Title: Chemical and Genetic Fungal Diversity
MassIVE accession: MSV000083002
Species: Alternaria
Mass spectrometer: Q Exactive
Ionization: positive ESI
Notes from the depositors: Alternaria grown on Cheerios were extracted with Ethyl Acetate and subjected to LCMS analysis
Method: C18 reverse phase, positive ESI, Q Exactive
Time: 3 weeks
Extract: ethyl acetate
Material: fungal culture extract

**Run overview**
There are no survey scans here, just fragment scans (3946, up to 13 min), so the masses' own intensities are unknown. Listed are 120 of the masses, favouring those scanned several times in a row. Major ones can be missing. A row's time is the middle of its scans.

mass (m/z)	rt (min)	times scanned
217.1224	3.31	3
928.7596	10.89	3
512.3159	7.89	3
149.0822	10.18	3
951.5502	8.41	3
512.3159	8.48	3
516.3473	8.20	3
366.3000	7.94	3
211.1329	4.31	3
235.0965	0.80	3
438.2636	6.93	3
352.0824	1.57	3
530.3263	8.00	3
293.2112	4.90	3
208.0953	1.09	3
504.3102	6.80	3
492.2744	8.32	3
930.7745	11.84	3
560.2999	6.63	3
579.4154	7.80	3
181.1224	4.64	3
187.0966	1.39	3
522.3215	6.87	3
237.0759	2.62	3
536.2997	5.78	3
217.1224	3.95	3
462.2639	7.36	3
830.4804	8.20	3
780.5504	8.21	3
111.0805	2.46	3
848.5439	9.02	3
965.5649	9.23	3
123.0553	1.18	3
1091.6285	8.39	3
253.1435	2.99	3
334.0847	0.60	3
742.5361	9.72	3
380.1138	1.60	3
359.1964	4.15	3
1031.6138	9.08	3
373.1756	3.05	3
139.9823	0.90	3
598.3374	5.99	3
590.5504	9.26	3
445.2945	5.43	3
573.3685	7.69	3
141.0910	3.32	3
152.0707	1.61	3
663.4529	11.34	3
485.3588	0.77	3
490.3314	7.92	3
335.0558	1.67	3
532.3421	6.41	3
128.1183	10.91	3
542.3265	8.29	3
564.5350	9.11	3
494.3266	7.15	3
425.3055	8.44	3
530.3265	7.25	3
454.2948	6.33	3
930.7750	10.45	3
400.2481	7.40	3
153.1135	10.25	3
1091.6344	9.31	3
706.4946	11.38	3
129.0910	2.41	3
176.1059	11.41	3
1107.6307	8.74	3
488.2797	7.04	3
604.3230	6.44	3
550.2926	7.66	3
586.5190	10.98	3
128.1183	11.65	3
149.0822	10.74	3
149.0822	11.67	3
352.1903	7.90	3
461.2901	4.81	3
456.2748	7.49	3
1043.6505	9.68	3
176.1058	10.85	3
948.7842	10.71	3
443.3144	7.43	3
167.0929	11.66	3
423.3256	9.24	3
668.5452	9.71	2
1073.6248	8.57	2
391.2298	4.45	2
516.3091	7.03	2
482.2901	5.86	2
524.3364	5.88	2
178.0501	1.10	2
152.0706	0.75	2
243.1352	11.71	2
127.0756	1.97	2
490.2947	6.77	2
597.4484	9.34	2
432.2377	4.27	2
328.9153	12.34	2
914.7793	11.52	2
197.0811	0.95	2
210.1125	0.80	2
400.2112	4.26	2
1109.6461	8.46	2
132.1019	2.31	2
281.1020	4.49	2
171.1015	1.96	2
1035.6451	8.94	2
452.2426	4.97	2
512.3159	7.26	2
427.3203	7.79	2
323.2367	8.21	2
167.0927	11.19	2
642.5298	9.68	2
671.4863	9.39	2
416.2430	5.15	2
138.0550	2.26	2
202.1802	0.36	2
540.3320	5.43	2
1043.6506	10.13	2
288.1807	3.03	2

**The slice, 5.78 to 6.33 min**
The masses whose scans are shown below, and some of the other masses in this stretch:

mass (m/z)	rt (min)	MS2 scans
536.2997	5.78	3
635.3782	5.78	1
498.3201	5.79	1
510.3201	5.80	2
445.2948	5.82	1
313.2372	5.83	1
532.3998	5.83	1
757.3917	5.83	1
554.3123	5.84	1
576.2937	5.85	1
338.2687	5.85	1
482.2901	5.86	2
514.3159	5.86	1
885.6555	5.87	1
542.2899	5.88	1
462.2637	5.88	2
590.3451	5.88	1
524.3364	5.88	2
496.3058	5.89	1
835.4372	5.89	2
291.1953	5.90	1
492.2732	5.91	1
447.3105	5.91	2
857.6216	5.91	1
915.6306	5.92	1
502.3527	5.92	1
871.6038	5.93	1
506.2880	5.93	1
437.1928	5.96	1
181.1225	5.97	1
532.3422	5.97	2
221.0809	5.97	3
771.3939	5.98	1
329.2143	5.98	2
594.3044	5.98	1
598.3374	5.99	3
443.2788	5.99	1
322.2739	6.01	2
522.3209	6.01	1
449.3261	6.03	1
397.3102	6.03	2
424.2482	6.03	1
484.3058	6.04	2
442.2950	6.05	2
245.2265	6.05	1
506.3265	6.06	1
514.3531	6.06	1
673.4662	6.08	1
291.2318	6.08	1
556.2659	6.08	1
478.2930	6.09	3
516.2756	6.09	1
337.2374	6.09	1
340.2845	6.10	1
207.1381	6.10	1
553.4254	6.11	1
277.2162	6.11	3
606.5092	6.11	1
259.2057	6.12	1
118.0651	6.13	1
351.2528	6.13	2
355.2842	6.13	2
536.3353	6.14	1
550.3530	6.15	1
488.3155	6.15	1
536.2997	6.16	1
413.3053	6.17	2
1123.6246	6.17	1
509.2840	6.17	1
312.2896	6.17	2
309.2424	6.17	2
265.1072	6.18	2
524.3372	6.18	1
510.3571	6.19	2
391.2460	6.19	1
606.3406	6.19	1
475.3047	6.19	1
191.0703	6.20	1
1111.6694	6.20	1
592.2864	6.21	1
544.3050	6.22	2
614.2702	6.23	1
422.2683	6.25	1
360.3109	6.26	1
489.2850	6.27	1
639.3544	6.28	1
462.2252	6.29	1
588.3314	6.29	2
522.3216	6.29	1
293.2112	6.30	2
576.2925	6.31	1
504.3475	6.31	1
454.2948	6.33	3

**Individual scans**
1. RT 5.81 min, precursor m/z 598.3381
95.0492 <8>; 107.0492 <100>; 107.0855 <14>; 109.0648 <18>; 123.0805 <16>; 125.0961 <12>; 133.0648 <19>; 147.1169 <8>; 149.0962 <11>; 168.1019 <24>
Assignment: Best ion formula, uncertain: C34H48NO8+. This scan alone may not settle the call. (p = 0.78).
Annotated peaks:
168.1019 C9H14NO2+
149.0962 C10H13O+
133.0648 C9H9O+
125.0961 C8H13O+
123.0805 C8H11O+
109.0648 C7H9O+
107.0855 C8H11+
107.0492 C7H7O+
95.0492 C6H7O+

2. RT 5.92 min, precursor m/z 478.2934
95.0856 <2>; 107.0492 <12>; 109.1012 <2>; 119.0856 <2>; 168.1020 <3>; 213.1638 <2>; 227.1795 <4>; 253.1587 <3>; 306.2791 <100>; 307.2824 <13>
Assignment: [M+H]+ of C23H44NO7P; a weak lead is GP-NAE 18:2, CCCCCC=CCC=CCCCCCCCC(=O)NCCOP(=O)(O)OCC(O)CO or something close to it. (p = 0.64).
Annotated peaks:
306.2791 C20H36NO+
107.0492 C7H7O+

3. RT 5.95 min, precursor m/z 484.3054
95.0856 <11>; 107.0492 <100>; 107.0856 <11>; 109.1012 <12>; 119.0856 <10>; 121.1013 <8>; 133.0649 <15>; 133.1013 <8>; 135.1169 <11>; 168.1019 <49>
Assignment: Best ion formula, uncertain: C29H42NO5+. (p = 0.76).
Annotated peaks:
168.1019 C9H14NO2+
133.0649 C9H9O+
119.0856 C9H11+
109.1012 C8H13+
107.0856 C8H11+
107.0492 C7H7O+
95.0856 C7H11+

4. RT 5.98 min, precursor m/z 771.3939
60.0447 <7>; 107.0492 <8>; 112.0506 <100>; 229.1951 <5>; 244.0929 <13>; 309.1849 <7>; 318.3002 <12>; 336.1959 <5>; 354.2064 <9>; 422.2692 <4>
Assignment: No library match. No formula scored well. Fragments with one fitting formula: 112.0506 C4H6N3O+, 107.0492 C7H7O+, 60.0447 C2H6NO+.

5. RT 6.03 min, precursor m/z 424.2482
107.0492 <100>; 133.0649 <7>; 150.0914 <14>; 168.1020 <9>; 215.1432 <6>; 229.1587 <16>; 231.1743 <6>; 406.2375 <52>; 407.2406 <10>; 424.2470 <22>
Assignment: Ion formula C26H34NO4+; adduct and structure open. (p = 0.99).
Annotated peaks:
424.2470 C26H34NO4+ precursor
406.2375 C26H32NO3+
231.1743 C16H23O+
229.1587 C16H21O+
215.1432 C15H19O+
168.1020 C9H14NO2+
150.0914 C9H12NO+
133.0649 C9H9O+
107.0492 C7H7O+

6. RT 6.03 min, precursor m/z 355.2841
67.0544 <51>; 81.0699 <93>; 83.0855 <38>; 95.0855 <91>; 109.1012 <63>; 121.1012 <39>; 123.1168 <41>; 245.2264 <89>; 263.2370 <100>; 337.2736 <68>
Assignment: Ion formula C21H39O4+; adduct and structure open. (p = 1.00).
Annotated peaks:
337.2736 C21H37O3+
263.2370 C18H31O+
245.2264 C18H29+
123.1168 C9H15+
109.1012 C8H13+
95.0855 C7H11+
83.0855 C6H11+
81.0699 C6H9+
67.0544 C5H7+

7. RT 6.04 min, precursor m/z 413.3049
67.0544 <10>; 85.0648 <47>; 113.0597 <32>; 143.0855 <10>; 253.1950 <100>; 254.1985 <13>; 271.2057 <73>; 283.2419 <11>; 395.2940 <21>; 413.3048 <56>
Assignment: Ion formula C27H41O3+; adduct and structure open. (p = 0.99). Likely class: Steroids and steroid derivatives.
Annotated peaks:
413.3048 C27H41O3+ precursor
395.2940 C27H39O2+
283.2419 C21H31+
271.2057 C19H27O+
253.1950 C19H25+
143.0855 C11H11+
113.0597 C6H9O2+
85.0648 C5H9O+
67.0544 C5H7+

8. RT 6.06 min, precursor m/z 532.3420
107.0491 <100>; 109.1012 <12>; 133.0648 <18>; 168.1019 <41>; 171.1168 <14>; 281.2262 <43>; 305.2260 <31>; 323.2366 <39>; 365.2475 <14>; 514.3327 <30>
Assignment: Best ion formula, uncertain: C32H47NNaO4+. This ion alone may not settle the call. (p = 0.63).
Annotated peaks:
365.2475 C25H33O2+
323.2366 C23H31O+
305.2260 C23H29+
281.2262 C21H29+
171.1168 C13H15+
168.1019 C9H14NO2+
133.0648 C9H9O+
109.1012 C8H13+
107.0491 C7H7O+

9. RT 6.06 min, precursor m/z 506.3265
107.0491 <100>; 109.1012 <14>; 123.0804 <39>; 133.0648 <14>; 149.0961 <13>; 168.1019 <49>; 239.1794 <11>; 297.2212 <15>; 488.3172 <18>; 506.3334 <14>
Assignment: Level 4: C32H44NO4+.
Annotated peaks:
488.3172 C32H42NO3+
297.2212 C21H29O+
239.1794 C18H23+
168.1019 C9H14NO2+
149.0961 C10H13O+
133.0648 C9H9O+
123.0804 C8H11O+
109.1012 C8H13+
107.0491 C7H7O+

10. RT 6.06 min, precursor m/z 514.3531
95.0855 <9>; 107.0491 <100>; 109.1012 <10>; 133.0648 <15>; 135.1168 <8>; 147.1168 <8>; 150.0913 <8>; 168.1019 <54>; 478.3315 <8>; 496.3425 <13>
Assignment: Ion formula C31H48NO5+; adduct and structure open. (p = 0.98).
Annotated peaks:
496.3425 C31H46NO4+
478.3315 C31H44NO3+
168.1019 C9H14NO2+
150.0913 C9H12NO+
133.0648 C9H9O+
109.1012 C8H13+
107.0491 C7H7O+
95.0855 C7H11+

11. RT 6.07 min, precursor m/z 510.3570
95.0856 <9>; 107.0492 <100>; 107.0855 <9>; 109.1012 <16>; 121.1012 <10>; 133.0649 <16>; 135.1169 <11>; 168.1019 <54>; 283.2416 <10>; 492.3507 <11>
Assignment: Best ion formula, uncertain: C32H48NO4+. (p = 0.78).
Annotated peaks:
283.2416 C21H31+
168.1019 C9H14NO2+
133.0649 C9H9O+
109.1012 C8H13+
107.0855 C8H11+
107.0492 C7H7O+
95.0856 C7H11+

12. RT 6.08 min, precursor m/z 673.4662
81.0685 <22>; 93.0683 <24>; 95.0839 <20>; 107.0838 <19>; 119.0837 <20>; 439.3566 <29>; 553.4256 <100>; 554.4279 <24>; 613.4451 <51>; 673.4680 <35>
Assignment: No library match. No formula scored well. Precursor loses C2H4O2 to 613.4451.

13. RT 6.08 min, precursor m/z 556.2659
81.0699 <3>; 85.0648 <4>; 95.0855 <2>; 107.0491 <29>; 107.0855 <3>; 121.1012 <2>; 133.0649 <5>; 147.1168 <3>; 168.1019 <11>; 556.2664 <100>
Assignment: Best ion formula, uncertain: C32H39NNaO6+. This ion alone may not settle the call. (p = 0.77).
Annotated peaks:
556.2664 C32H39NNaO6+ precursor
168.1019 C9H14NO2+
133.0649 C9H9O+
107.0855 C8H11+
107.0491 C7H7O+
95.0855 C7H11+
85.0648 C5H9O+
81.0699 C6H9+

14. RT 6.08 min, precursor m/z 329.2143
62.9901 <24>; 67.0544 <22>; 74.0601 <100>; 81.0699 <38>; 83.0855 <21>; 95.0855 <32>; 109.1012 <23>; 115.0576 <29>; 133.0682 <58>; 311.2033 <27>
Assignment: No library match. No formula scored well. Precursor loses H2O to 311.2033. Fragments with one fitting formula: 109.1012 C8H13+, 95.0855 C7H11+, 83.0855 C6H11+, 81.0699 C6H9+, 74.0601 C3H8NO+, 67.0544 C5H7+.

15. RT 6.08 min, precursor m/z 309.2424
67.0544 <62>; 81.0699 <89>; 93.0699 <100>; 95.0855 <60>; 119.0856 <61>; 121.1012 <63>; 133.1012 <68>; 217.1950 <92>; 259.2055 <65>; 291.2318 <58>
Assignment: Ion formula C19H33O3+; adduct and structure open. (p = 1.00).
Annotated peaks:
291.2318 C19H31O2+
259.2055 C18H27O+
217.1950 C16H25+
119.0856 C9H11+
95.0855 C7H11+
93.0699 C7H9+
81.0699 C6H9+
67.0544 C5H7+

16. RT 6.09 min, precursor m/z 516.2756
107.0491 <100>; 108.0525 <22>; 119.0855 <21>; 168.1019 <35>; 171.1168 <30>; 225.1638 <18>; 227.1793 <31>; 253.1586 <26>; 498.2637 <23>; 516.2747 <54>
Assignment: C32H38NO5+; most likely C32H37NO5 as [M+H]+. No structure assigned. (p = 0.82).
Annotated peaks:
516.2747 C32H38NO5+ precursor
498.2637 C32H36NO4+
253.1586 C18H21O+
227.1793 C17H23+
225.1638 C17H21+
171.1168 C13H15+
168.1019 C9H14NO2+
119.0855 C9H11+
107.0491 C7H7O+

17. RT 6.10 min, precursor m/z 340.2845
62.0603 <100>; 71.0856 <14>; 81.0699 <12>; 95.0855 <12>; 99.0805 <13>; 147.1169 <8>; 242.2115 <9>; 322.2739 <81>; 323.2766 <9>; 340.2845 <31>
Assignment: C20H38NO3+; most likely C20H37NO3 as [M+H]+. No structure assigned. (p = 0.93). Likely class: Organonitrogen compounds.
Annotated peaks:
340.2845 C20H38NO3+ precursor
322.2739 C20H36NO2+
242.2115 C14H28NO2+
99.0805 C6H11O+
95.0855 C7H11+
81.0699 C6H9+
71.0856 C5H11+
62.0603 C2H8NO+

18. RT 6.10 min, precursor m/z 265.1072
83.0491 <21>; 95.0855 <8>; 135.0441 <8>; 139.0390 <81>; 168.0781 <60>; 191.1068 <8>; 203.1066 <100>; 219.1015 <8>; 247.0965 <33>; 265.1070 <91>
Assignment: Ion formula C14H17O5+; adduct and structure open. (p = 1.00).
Annotated peaks:
265.1070 C14H17O5+ precursor
247.0965 C14H15O4+
219.1015 C13H15O3+
203.1066 C13H15O2+
191.1068 C12H15O2+
168.0781 C9H12O3+•
139.0390 C7H7O3+
135.0441 C8H7O2+
95.0855 C7H11+
83.0491 C5H7O+

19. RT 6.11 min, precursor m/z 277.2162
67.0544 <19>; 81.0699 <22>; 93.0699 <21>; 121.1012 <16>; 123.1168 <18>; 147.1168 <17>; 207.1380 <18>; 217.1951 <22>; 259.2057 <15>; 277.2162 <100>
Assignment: Ion formula C18H29O2+; adduct and structure open. Possibly formed in the source. (p = 1.00).
Annotated peaks:
277.2162 C18H29O2+ precursor
259.2057 C18H27O+
217.1951 C16H25+
207.1380 C13H19O2+
123.1168 C9H15+
93.0699 C7H9+
81.0699 C6H9+
67.0544 C5H7+

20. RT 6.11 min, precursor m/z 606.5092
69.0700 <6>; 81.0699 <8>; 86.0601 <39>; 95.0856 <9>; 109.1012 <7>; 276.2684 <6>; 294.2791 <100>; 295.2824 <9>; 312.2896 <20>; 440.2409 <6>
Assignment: Best ion formula, uncertain: C37H68NO5+. The call may need more than this one scan. (p = 0.51).
Annotated peaks:
312.2896 C19H38NO2+
294.2791 C19H36NO+
276.2684 C19H34N+
109.1012 C8H13+
95.0856 C7H11+
81.0699 C6H9+
69.0700 C5H9+

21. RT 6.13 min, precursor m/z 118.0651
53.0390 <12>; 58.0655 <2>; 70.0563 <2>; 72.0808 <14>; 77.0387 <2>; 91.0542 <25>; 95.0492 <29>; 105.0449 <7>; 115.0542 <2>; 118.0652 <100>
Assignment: Best ion formula, uncertain: C8H8N+.

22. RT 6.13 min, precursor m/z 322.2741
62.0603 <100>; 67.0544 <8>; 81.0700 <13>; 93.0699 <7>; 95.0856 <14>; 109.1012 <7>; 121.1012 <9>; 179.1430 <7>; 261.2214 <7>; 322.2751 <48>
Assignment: Ion formula C20H36NO2+; adduct and structure open. (p = 1.00). Likely class: Organonitrogen compounds.
Annotated peaks:
322.2751 C20H36NO2+ precursor
261.2214 C18H29O+
179.1430 C12H19O+
109.1012 C8H13+
95.0856 C7H11+
93.0699 C7H9+
81.0700 C6H9+
67.0544 C5H7+
62.0603 C2H8NO+

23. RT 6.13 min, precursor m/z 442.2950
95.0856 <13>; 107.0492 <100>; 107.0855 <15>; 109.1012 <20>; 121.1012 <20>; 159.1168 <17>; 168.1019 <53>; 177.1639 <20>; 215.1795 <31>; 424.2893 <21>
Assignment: C27H40NO4+; most likely C27H39NO4 as [M+H]+. No structure assigned. (p = 0.83).
Annotated peaks:
215.1795 C16H23+
177.1639 C13H21+
168.1019 C9H14NO2+
159.1168 C12H15+
109.1012 C8H13+
107.0855 C8H11+
107.0492 C7H7O+
95.0856 C7H11+

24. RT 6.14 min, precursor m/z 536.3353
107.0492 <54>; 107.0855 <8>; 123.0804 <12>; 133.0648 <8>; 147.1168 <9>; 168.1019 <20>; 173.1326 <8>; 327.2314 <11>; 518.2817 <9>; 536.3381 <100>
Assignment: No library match. Tentative formulas, best first: C26H51NO8P+ 0.54. If right, neutral C26H50NO8P, [M+H]+. If C26H51NO8P+: fragment formulas: 173.1326 C13H17+, 168.1019 C9H14NO2+, 133.0648 C9H9O+, 123.0804 C8H11O+, 107.0855 C8H11+, 107.0492 C7H7O+.

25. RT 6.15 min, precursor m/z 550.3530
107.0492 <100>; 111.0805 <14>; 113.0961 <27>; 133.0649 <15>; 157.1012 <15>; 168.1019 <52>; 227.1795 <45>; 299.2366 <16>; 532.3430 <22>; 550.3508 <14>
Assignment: Formula only (level 4): ion C34H48NO5+; adduct uncertain.
Annotated peaks:
550.3508 C34H48NO5+ precursor
532.3430 C34H46NO4+
299.2366 C21H31O+
227.1795 C17H23+
168.1019 C9H14NO2+
157.1012 C12H13+
133.0649 C9H9O+
113.0961 C7H13O+
111.0805 C7H11O+
107.0492 C7H7O+

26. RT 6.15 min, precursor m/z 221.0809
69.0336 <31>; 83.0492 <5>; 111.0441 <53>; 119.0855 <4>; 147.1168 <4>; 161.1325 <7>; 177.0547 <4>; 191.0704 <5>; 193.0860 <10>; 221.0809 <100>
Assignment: Ion formula C12H13O4+; adduct and structure open. (p = 0.99).
Annotated peaks:
221.0809 C12H13O4+ precursor
193.0860 C11H13O3+
191.0704 C11H11O3+
177.0547 C10H9O3+
119.0855 C9H11+
111.0441 C6H7O2+
83.0492 C5H7O+
69.0336 C4H5O+

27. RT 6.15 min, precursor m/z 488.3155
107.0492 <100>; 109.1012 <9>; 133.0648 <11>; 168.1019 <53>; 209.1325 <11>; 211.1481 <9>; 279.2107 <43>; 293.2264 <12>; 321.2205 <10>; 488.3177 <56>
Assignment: Best ion formula, uncertain: C32H42NO3+. (p = 0.60).
Annotated peaks:
488.3177 C32H42NO3+ precursor
321.2205 C23H29O+
293.2264 C22H29+
279.2107 C21H27+
211.1481 C16H19+
209.1325 C16H17+
168.1019 C9H14NO2+
133.0648 C9H9O+
109.1012 C8H13+
107.0492 C7H7O+

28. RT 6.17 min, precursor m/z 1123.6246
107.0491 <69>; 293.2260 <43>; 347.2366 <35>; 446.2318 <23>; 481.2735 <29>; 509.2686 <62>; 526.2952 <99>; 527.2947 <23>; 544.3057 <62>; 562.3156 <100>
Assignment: Best ion formula, uncertain: C55H95O23+. (p = 0.58).
Annotated peaks:
509.2686 C34H37O4+
481.2735 C33H37O3+
347.2366 C25H31O+
293.2260 C22H29+
107.0491 C7H7O+

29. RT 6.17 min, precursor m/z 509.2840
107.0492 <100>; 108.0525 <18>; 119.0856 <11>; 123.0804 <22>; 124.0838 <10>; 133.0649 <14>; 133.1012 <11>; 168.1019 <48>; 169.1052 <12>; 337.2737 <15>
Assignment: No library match. No formula scored well. Fragments with one fitting formula: 123.0804 C8H11O+, 119.0856 C9H11+, 107.0492 C7H7O+.

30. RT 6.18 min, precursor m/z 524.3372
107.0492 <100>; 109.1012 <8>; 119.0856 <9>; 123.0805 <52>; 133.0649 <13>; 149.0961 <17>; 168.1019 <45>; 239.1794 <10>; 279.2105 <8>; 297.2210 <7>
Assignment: Ion formula C32H46NO5+; adduct and structure open. (p = 0.95).
Annotated peaks:
297.2210 C21H29O+
279.2105 C21H27+
239.1794 C18H23+
168.1019 C9H14NO2+
149.0961 C10H13O+
133.0649 C9H9O+
123.0805 C8H11O+
119.0856 C9H11+
109.1012 C8H13+
107.0492 C7H7O+

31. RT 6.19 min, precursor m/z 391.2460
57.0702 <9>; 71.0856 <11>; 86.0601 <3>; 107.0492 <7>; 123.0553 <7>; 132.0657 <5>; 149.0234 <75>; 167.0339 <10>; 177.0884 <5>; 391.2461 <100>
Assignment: Best ion formula, uncertain: C21H36NaO5+. This scan alone may not settle the call. (p = 0.81).
Annotated peaks:
391.2461 C21H36NaO5+ precursor
177.0884 C9H14NaO2+
167.0339 C8H7O4+
149.0234 C8H5O3+
107.0492 C7H7O+
71.0856 C5H11+
57.0702 C4H9+

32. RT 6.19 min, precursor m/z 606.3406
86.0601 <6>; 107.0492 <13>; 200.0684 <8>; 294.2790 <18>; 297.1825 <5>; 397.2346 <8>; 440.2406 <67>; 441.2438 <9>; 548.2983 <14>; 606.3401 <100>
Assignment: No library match. Tentative formulas, best first: C29H53NO10P+ 0.86; C34H49NNaO7+ 0.13. If right, neutral C29H52NO10P, [M+H]+. If C29H53NO10P+: assigned product ions: 548.2983 C26H47NO9P+, 440.2406 C19H39NO8P+, 397.2346 C18H38O7P+, 297.1825 C13H30O5P+, 294.2790 C19H36NO+, 200.0684 C5H15NO5P+, 107.0492 C7H7O+, 86.0601 C4H8NO+.

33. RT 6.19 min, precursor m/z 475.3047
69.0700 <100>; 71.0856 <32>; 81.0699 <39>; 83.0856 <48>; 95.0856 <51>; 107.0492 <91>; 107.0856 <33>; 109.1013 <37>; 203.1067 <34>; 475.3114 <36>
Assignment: Ion formula C28H43O6+; adduct and structure open. This scan alone may not settle the call. (p = 0.92).
Annotated peaks:
203.1067 C13H15O2+
109.1013 C8H13+
107.0856 C8H11+
107.0492 C7H7O+
95.0856 C7H11+
83.0856 C6H11+
81.0699 C6H9+
71.0856 C5H11+
69.0700 C5H9+

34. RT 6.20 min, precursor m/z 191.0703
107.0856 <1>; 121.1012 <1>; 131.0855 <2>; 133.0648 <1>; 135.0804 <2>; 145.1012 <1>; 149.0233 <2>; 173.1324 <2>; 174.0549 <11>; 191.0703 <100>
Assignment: Best ion formula, uncertain: C11H11O3+. Possibly formed in the source.

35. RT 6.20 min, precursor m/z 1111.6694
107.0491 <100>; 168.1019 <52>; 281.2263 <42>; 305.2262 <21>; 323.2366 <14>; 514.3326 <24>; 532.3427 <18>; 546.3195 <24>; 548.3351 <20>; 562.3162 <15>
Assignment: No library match. No formula scored well. Fragments with one fitting formula: 107.0491 C7H7O+.

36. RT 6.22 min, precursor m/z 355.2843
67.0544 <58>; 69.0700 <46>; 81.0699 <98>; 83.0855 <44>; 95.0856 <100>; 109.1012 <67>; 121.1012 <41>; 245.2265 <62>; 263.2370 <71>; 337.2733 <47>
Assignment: C21H39O4+; most likely C21H38O4 as [M+H]+. No structure assigned. (p = 0.97).
Annotated peaks:
337.2733 C21H37O3+
263.2370 C18H31O+
245.2265 C18H29+
109.1012 C8H13+
95.0856 C7H11+
83.0855 C6H11+
81.0699 C6H9+
69.0700 C5H9+
67.0544 C5H7+

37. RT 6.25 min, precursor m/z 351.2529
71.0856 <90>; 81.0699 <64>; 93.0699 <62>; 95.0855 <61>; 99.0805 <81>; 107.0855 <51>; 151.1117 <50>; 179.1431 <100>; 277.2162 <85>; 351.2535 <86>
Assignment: Ion formula C21H35O4+; adduct and structure open. (p = 1.00).
Annotated peaks:
351.2535 C21H35O4+ precursor
277.2162 C18H29O2+
179.1431 C12H19O+
151.1117 C10H15O+
107.0855 C8H11+
99.0805 C6H11O+
95.0855 C7H11+
93.0699 C7H9+
81.0699 C6H9+
71.0856 C5H11+

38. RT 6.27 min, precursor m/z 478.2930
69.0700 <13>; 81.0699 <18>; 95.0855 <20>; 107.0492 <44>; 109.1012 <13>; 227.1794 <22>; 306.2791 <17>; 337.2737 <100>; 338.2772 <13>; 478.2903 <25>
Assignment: [M+H]+ of LPE 18:2, C23H44NO7P (rule-based lipid annotation).
Annotated peaks:
478.2903 C23H45NO7P+ precursor
337.2737 C21H37O3+
306.2791 C20H36NO+
227.1794 C17H23+
109.1012 C8H13+
107.0492 C7H7O+
95.0855 C7H11+
81.0699 C6H9+
69.0700 C5H9+

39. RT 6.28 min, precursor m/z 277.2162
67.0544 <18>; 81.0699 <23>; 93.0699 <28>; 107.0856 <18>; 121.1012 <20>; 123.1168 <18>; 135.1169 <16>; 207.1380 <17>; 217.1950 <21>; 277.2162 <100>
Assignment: Ion formula C18H29O2+; adduct and structure open. (p = 1.00). Likely class: Fatty Acyls.
Annotated peaks:
277.2162 C18H29O2+ precursor
217.1950 C16H25+
207.1380 C13H19O2+
123.1168 C9H15+
107.0856 C8H11+
93.0699 C7H9+
81.0699 C6H9+
67.0544 C5H7+

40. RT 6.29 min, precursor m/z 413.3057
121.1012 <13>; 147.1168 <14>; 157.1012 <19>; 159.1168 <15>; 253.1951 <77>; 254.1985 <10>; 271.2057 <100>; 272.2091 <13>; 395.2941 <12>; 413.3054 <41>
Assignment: Ion formula C27H41O3+; adduct and structure open. (p = 0.99). Likely class: Steroids and steroid derivatives.
Annotated peaks:
413.3054 C27H41O3+ precursor
395.2941 C27H39O2+
271.2057 C19H27O+
253.1951 C19H25+
159.1168 C12H15+
157.1012 C12H13+

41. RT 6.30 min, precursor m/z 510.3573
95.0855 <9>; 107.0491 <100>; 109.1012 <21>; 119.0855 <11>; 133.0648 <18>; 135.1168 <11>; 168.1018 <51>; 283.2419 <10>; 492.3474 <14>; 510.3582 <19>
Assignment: Best ion formula, uncertain: C32H48NO4+. (p = 0.78).
Annotated peaks:
510.3582 C32H48NO4+ precursor
492.3474 C32H46NO3+
283.2419 C21H31+
168.1018 C9H14NO2+
133.0648 C9H9O+
119.0855 C9H11+
109.1012 C8H13+
107.0491 C7H7O+
95.0855 C7H11+

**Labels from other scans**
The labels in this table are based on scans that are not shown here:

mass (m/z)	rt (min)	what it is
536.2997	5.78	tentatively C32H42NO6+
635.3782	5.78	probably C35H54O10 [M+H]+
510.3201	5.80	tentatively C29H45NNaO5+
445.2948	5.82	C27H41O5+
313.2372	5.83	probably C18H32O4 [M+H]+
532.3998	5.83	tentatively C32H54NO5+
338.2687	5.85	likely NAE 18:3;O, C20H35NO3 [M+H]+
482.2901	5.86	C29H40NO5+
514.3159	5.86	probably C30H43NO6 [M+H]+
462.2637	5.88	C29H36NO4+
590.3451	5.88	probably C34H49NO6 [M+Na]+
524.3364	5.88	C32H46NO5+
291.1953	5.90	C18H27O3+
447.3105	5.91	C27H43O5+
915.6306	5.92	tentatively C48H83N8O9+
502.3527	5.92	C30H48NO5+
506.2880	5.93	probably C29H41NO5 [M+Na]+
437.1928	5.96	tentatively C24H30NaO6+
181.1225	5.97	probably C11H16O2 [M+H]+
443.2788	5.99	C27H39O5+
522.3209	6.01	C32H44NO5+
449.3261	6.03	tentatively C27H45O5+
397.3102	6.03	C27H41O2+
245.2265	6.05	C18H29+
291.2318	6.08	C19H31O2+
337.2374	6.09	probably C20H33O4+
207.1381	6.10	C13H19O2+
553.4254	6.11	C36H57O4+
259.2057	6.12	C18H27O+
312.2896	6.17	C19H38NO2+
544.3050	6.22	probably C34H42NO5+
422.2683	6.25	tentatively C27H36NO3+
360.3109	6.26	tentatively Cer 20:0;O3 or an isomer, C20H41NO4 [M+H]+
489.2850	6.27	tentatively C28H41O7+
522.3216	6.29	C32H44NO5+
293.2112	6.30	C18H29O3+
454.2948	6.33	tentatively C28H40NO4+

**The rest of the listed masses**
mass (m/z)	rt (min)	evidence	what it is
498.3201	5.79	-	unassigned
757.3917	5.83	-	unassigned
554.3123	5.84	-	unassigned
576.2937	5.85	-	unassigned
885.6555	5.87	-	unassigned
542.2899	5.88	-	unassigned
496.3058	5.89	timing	probably [M+H-H2O]+ of the molecule that gives 514.3159 (C30H43NO6)
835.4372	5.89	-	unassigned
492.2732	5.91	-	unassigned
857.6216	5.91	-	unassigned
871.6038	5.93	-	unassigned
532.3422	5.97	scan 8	tentatively C32H47NNaO4+
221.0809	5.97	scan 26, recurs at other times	C12H13O4+ (perhaps background, or a peak's tail)
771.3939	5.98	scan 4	unassigned
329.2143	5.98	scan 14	unassigned
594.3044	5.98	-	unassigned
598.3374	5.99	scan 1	tentatively C34H48NO8+
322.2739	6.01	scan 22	C20H36NO2+
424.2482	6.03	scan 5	C26H34NO4+
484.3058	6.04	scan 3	tentatively C29H42NO5+
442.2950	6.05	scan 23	probably C27H39NO4 [M+H]+
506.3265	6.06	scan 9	C32H44NO4+
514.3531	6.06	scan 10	C31H48NO5+
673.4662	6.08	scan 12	unassigned
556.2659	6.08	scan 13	tentatively C32H39NNaO6+
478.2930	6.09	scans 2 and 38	LPE 18:2, C23H44NO7P [M+H]+
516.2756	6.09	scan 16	probably C32H37NO5 [M+H]+
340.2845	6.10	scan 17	probably C20H37NO3 [M+H]+
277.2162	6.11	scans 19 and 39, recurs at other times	C18H29O2+ (perhaps background, or a peak's tail)
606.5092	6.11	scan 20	tentatively C37H68NO5+
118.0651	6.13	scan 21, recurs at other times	tentatively C8H8N+ (perhaps background, or a peak's tail)
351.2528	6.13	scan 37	C21H35O4+
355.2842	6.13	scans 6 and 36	probably C21H38O4 [M+H]+
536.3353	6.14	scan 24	unassigned
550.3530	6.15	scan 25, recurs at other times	C34H48NO5+ (perhaps background, or a peak's tail)
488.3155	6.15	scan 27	tentatively C32H42NO3+
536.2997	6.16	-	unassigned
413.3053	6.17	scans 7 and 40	C27H41O3+
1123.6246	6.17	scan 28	tentatively C55H95O23+
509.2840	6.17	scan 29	unassigned
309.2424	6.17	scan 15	C19H33O3+
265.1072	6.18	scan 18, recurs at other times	C14H17O5+ (perhaps background, or a peak's tail)
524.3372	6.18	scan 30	C32H46NO5+
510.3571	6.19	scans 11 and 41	tentatively C32H48NO4+
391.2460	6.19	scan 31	tentatively C21H36NaO5+
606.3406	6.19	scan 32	unassigned
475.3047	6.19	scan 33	probably C28H43O6+
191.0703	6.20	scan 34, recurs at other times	tentatively C11H11O3+ (perhaps background, or a peak's tail)
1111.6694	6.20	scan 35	unassigned
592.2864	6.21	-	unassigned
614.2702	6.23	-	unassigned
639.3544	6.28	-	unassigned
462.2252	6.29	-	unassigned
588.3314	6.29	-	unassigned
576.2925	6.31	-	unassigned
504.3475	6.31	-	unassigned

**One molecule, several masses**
- At 5.86 min, 2 masses probably come from one molecule, C30H43NO6: 514.3159 [M+H]+ and 496.3058 [M+H-H2O]+.